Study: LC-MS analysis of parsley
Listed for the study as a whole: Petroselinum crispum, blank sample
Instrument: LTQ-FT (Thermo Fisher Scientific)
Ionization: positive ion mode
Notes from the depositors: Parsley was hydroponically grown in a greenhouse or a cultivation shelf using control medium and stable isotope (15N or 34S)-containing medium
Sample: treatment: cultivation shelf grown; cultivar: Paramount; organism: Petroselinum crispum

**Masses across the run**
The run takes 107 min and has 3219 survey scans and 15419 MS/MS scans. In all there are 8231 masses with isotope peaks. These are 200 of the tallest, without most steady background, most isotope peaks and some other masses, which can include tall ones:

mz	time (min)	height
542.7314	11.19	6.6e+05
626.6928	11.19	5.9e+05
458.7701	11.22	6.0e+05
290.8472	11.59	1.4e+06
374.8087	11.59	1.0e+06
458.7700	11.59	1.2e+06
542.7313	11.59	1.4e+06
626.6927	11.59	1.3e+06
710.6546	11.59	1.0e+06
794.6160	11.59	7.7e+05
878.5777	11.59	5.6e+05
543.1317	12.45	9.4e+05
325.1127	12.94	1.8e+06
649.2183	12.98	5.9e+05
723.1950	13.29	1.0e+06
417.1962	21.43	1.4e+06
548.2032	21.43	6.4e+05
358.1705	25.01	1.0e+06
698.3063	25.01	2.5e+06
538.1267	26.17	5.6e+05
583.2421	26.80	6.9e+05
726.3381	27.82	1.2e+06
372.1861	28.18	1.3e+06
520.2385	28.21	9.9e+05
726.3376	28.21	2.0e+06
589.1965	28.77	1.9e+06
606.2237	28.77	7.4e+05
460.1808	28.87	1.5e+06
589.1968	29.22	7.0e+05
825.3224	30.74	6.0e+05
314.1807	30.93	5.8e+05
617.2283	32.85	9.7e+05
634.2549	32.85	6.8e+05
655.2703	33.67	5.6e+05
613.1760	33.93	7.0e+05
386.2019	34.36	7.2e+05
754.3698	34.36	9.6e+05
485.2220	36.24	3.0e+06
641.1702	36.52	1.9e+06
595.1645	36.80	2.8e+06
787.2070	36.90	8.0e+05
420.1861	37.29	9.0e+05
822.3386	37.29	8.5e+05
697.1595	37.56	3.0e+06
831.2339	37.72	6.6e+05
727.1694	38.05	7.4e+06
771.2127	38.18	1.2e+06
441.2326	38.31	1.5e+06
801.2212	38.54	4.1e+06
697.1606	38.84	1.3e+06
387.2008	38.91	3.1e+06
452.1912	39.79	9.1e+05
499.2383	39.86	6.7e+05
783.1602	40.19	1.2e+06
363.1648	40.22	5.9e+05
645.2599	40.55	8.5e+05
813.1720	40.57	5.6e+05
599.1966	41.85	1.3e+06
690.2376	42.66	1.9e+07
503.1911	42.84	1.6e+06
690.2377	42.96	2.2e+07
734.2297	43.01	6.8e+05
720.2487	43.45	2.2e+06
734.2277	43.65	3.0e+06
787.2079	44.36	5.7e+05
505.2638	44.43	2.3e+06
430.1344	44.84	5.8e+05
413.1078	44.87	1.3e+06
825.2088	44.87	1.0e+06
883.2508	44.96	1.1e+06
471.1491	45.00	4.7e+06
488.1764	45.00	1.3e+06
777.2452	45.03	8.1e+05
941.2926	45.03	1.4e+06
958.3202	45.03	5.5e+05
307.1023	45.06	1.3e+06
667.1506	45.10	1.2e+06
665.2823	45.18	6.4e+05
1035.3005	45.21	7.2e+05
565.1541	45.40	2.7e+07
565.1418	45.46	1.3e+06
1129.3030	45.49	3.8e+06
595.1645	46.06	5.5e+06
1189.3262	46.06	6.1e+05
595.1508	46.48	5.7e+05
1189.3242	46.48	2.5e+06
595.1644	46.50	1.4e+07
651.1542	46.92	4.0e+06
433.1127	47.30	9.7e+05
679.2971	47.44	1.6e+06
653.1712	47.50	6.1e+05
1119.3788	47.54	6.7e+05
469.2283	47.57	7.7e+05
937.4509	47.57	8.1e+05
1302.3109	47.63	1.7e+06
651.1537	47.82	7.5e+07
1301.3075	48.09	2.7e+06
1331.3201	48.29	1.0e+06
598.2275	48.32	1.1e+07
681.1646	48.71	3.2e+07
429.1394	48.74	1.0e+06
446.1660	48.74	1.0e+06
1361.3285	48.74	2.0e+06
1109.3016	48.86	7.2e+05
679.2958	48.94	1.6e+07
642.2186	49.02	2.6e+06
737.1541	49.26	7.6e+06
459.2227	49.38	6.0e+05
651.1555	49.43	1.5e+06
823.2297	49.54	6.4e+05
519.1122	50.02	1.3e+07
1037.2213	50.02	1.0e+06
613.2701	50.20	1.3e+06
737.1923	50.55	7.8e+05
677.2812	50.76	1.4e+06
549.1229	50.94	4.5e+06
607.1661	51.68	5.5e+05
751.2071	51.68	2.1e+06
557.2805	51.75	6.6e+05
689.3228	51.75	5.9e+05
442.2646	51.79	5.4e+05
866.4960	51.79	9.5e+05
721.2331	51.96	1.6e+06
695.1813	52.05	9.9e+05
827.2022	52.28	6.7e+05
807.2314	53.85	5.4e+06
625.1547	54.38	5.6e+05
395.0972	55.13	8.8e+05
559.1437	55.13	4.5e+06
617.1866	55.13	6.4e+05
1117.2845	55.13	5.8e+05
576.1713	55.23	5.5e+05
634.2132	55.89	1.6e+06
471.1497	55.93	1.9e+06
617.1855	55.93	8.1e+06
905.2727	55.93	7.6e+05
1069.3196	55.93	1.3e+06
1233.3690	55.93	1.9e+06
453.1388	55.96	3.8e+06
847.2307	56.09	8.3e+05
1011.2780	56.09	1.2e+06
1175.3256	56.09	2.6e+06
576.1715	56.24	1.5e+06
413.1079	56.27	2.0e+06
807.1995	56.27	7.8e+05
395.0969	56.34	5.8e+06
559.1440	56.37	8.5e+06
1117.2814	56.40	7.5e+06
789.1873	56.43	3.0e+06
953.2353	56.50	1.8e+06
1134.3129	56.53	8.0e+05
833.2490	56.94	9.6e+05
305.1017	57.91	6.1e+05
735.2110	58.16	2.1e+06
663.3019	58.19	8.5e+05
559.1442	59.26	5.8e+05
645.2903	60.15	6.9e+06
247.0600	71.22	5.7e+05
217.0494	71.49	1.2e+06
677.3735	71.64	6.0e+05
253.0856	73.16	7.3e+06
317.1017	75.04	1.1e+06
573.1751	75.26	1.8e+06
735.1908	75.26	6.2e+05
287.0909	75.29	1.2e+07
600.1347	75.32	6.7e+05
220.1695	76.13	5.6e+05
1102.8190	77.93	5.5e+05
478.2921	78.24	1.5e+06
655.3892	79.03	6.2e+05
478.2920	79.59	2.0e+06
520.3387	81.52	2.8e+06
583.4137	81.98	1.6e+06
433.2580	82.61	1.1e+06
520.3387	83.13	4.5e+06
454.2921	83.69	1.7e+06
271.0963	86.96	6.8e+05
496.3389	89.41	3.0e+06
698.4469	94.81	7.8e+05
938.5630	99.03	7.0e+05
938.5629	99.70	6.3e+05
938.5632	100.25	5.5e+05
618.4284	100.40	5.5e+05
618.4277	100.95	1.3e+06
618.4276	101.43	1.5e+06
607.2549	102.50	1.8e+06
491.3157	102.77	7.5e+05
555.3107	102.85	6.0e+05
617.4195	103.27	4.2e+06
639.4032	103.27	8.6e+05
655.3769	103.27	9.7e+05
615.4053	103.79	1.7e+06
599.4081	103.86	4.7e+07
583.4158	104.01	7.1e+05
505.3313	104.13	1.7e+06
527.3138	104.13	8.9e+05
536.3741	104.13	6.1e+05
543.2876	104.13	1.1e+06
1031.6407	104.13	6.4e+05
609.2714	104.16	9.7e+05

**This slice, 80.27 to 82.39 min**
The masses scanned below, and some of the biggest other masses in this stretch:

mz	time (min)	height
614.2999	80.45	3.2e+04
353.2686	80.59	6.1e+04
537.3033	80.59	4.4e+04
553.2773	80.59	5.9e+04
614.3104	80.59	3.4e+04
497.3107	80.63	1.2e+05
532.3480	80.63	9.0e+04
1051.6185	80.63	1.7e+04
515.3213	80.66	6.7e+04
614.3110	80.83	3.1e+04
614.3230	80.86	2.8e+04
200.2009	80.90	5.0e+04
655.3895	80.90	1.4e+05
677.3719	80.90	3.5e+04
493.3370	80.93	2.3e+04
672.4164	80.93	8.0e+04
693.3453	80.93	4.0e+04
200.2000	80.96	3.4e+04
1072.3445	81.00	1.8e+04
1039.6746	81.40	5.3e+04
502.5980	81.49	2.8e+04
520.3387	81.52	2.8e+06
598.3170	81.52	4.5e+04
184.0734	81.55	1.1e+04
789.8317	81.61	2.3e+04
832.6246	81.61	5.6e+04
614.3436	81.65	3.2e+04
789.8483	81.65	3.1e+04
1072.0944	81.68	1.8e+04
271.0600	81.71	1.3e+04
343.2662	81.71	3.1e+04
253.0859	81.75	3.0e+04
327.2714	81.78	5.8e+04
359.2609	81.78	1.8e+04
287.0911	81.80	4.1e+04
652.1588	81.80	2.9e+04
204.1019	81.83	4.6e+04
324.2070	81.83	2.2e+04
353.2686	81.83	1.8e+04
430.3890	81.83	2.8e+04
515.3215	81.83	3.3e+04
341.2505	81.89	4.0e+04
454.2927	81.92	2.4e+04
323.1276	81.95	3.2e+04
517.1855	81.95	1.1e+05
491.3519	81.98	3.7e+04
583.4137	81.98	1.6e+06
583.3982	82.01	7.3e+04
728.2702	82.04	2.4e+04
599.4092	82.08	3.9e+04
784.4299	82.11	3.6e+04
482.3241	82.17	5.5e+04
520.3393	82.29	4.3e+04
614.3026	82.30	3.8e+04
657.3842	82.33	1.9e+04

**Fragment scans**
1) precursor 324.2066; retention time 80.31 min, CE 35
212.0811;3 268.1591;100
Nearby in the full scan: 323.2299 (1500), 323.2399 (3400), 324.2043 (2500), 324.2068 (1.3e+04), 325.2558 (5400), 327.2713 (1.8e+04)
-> Tentative composition C20H26N3O+. A better scan would help confirm this.

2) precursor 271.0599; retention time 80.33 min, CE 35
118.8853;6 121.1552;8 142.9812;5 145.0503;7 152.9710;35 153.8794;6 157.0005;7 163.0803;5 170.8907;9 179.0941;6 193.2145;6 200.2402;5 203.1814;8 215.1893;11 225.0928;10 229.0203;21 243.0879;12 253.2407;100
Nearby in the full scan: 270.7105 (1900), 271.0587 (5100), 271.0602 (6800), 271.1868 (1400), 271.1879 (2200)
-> Tentative composition C15H11O5+. Possibly formed in the source. Much of the strong signal is not assigned to this ion. The spectrum may be mixed.

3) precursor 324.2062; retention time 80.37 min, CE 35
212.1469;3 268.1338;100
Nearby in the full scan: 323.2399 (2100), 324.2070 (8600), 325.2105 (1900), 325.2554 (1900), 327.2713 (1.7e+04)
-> Tentative composition C20H26N3O+. A better scan would help confirm this. Much of the strong signal is not assigned to this ion.

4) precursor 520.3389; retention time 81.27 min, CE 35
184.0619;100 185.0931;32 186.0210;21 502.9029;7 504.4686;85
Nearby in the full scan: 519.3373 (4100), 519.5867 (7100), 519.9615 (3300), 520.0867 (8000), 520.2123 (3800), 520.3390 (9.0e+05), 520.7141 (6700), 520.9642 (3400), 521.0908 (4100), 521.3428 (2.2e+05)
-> Tentative composition C26H51NO7P+. A better scan would help confirm this.

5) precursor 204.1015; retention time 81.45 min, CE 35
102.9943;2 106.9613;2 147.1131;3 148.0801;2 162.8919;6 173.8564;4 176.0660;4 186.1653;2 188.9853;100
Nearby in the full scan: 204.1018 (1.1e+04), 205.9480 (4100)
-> Tentative composition C12H14NO2+. A better scan would help confirm this. Much of the strong signal is not assigned to this ion.

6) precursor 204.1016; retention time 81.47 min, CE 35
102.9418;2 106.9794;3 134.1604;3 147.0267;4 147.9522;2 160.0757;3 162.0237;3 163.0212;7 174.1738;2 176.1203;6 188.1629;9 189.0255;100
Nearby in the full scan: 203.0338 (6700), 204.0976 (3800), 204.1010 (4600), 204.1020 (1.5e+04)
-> Tentative composition C12H14NO2+. A better scan would help confirm this. Much of the strong signal is not assigned to this ion.

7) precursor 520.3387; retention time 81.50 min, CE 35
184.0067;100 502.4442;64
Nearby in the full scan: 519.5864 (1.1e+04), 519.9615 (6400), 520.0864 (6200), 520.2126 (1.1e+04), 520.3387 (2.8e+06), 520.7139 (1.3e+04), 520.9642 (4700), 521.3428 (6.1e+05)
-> Tentative composition C26H51NO7P+. A better scan would help confirm this. (p = 0.89)

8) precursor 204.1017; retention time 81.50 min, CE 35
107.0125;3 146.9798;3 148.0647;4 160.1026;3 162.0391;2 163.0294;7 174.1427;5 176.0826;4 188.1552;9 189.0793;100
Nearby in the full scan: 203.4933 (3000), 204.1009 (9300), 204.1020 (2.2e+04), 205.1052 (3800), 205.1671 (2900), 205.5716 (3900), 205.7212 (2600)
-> The ion is C12H14NO2+. (p = 0.91).
Candidates for C12H13NO2 [M+H]+, with the chance of each: 7-(Dimethylamino)-4-methylcoumarin, Cc1cc(=O)oc2cc(N(C)C)ccc12, p=0.17 | other, p=0.83
Annotated peaks: 189.0793 C11H11NO2+•

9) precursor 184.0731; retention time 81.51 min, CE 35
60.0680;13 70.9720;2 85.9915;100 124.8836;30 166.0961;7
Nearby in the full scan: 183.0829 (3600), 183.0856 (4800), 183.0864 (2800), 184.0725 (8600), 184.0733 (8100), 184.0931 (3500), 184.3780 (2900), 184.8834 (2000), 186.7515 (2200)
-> Tentative composition C5H15NO4P+. Possibly formed in the source. (p = 0.78) The spectrum may be mixed.

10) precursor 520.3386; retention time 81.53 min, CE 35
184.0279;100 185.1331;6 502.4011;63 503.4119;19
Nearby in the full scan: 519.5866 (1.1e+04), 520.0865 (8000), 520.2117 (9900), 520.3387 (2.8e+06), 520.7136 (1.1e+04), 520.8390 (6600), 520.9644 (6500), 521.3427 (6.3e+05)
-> Tentative composition C26H51NO7P+. A better scan would help confirm this. (p = 0.72).
Annotated peaks: 184.0279 C8H9O3P+• | 185.1331 C14H17+

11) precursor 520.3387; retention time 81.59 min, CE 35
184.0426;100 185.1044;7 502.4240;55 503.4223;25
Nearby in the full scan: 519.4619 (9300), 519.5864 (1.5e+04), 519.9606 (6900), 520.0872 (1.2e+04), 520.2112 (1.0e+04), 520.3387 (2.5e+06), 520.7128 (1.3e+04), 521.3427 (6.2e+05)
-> Tentative composition C26H51NO7P+. A better scan would help confirm this.

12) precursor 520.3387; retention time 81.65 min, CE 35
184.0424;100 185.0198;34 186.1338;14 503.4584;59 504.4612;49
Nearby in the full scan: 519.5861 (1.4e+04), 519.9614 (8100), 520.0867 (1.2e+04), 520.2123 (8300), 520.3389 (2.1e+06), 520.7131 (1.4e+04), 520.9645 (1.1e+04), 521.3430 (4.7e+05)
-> Tentative composition C26H51NO7P+. A better scan would help confirm this.

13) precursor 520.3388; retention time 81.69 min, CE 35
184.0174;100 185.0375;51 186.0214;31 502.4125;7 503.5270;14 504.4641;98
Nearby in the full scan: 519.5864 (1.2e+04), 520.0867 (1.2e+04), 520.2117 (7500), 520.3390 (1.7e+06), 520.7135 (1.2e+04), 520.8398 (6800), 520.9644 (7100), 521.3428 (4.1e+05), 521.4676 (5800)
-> Tentative composition C26H51NO7P+. A better scan would help confirm this.

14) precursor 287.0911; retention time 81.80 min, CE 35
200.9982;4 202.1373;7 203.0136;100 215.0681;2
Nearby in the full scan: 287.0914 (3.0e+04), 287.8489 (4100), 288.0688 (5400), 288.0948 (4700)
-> Formula candidates: C16H15O5+ 0.79. The first would be C16H14O5 as [M+H]+.

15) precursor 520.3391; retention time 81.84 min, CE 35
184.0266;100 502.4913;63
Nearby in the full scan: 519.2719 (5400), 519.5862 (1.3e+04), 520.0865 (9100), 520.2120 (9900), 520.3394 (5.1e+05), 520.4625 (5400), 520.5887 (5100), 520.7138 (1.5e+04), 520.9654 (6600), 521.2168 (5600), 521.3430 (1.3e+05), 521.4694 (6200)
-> Tentative composition C26H51NO7P+. A better scan would help confirm this.

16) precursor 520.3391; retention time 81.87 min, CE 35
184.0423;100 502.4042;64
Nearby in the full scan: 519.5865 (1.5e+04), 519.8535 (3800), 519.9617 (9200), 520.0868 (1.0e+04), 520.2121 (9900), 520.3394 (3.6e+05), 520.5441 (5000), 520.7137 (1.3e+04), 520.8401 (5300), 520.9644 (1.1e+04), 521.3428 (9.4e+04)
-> Tentative composition C26H51NO7P+. A better scan would help confirm this.

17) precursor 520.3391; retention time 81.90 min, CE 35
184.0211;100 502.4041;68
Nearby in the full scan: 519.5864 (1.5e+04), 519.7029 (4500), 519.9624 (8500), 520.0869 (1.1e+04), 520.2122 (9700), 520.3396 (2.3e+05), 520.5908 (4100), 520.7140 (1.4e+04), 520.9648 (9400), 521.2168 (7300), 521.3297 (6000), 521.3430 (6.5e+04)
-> Tentative composition C26H51NO7P+. A better scan would help confirm this. Much of the strong signal is not assigned to this ion.

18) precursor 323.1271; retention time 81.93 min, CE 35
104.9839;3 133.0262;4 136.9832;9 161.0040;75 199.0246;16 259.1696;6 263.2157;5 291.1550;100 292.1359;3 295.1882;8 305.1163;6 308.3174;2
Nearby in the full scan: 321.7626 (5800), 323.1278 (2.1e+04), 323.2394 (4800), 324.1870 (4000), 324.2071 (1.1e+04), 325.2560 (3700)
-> Tentative composition C20H19O4+. A better scan would help confirm this. Much of the strong signal is not assigned to this ion.

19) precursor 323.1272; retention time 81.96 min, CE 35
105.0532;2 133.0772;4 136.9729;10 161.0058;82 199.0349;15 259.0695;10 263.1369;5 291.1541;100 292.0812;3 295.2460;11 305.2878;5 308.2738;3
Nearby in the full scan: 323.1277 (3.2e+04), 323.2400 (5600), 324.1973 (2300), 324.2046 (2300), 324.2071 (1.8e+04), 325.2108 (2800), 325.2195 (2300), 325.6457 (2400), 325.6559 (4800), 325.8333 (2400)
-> Tentative composition C20H19O4+. A better scan would help confirm this. Much of the strong signal is not assigned to this ion.

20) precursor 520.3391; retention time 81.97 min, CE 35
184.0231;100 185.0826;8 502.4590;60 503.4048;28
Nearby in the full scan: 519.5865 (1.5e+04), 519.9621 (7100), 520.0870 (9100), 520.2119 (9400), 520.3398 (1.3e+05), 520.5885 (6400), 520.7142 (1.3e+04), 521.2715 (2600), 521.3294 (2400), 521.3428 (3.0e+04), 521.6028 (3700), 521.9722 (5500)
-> Tentative composition C26H51NO7P+. A better scan would help confirm this.

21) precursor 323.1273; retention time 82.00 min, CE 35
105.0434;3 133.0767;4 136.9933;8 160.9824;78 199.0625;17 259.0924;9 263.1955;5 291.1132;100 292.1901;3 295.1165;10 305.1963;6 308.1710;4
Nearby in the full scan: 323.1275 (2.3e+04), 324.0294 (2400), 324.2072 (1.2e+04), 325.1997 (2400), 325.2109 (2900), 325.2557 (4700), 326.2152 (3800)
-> Tentative composition C20H19O4+. A better scan would help confirm this. Much of the strong signal is not assigned to this ion.

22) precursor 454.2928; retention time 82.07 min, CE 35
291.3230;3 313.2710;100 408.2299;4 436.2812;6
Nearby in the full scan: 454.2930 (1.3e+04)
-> The ion is C21H45NO7P+.

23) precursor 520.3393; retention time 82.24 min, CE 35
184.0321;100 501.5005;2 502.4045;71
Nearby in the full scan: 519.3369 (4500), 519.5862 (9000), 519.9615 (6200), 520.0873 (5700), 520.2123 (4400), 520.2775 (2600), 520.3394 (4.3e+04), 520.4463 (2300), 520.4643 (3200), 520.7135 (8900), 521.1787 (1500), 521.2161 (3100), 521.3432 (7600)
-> Tentative composition C26H51NO7P+. A better scan would help confirm this. The spectrum may be mixed.

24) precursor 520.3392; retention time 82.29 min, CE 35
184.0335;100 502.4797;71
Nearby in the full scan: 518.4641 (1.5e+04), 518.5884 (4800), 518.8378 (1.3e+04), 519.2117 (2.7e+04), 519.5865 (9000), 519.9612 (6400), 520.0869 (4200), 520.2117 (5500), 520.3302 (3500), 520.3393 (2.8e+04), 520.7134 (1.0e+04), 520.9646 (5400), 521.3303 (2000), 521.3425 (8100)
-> Tentative composition C26H51NO7P+. A better scan would help confirm this. Much of the strong signal is not assigned to this ion. The spectrum may be mixed.

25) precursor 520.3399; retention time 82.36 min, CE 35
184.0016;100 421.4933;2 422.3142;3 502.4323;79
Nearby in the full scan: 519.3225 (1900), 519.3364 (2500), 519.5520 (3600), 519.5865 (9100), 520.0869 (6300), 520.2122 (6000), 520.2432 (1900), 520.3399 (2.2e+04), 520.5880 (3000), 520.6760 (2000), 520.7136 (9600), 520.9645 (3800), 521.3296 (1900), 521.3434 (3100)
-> Tentative composition C26H51NO7P+. A better scan would help confirm this. The spectrum may be mixed.

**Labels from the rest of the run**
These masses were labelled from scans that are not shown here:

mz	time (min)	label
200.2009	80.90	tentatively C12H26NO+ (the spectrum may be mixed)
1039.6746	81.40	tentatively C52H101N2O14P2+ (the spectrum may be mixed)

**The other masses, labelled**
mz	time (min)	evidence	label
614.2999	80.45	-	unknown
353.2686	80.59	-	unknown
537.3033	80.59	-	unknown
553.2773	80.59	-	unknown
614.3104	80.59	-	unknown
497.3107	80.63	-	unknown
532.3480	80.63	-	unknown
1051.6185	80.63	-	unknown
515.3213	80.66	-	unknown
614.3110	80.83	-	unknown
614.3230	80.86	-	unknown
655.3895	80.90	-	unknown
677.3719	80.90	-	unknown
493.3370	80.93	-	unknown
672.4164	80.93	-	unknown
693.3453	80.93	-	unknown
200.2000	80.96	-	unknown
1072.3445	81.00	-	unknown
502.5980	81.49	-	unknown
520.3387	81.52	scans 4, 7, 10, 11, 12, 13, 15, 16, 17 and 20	tentatively C26H51NO7P+
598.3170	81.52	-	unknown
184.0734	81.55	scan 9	tentatively C5H15NO4P+ (the spectrum may be mixed)
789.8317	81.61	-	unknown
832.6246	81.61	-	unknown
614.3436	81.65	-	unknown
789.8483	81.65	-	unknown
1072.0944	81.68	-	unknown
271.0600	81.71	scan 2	tentatively C15H11O5+ (the spectrum may be mixed)
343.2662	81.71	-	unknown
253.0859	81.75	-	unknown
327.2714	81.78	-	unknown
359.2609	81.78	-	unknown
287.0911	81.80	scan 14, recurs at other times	unknown (perhaps background, or a peak's tail)
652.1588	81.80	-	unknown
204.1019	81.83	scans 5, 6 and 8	tentatively C12H14NO2+ (the spectrum may be mixed)
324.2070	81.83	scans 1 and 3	tentatively C20H26N3O+
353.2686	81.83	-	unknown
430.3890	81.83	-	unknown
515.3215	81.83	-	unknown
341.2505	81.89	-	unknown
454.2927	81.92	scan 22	probably C21H45NO7P+
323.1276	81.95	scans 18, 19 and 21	tentatively C20H19O4+ (the spectrum may be mixed)
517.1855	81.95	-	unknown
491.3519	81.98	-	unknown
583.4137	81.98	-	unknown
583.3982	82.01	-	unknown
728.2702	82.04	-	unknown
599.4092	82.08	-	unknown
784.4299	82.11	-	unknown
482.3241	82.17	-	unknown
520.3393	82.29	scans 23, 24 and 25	tentatively C26H51NO7P+ (the spectrum may be mixed)
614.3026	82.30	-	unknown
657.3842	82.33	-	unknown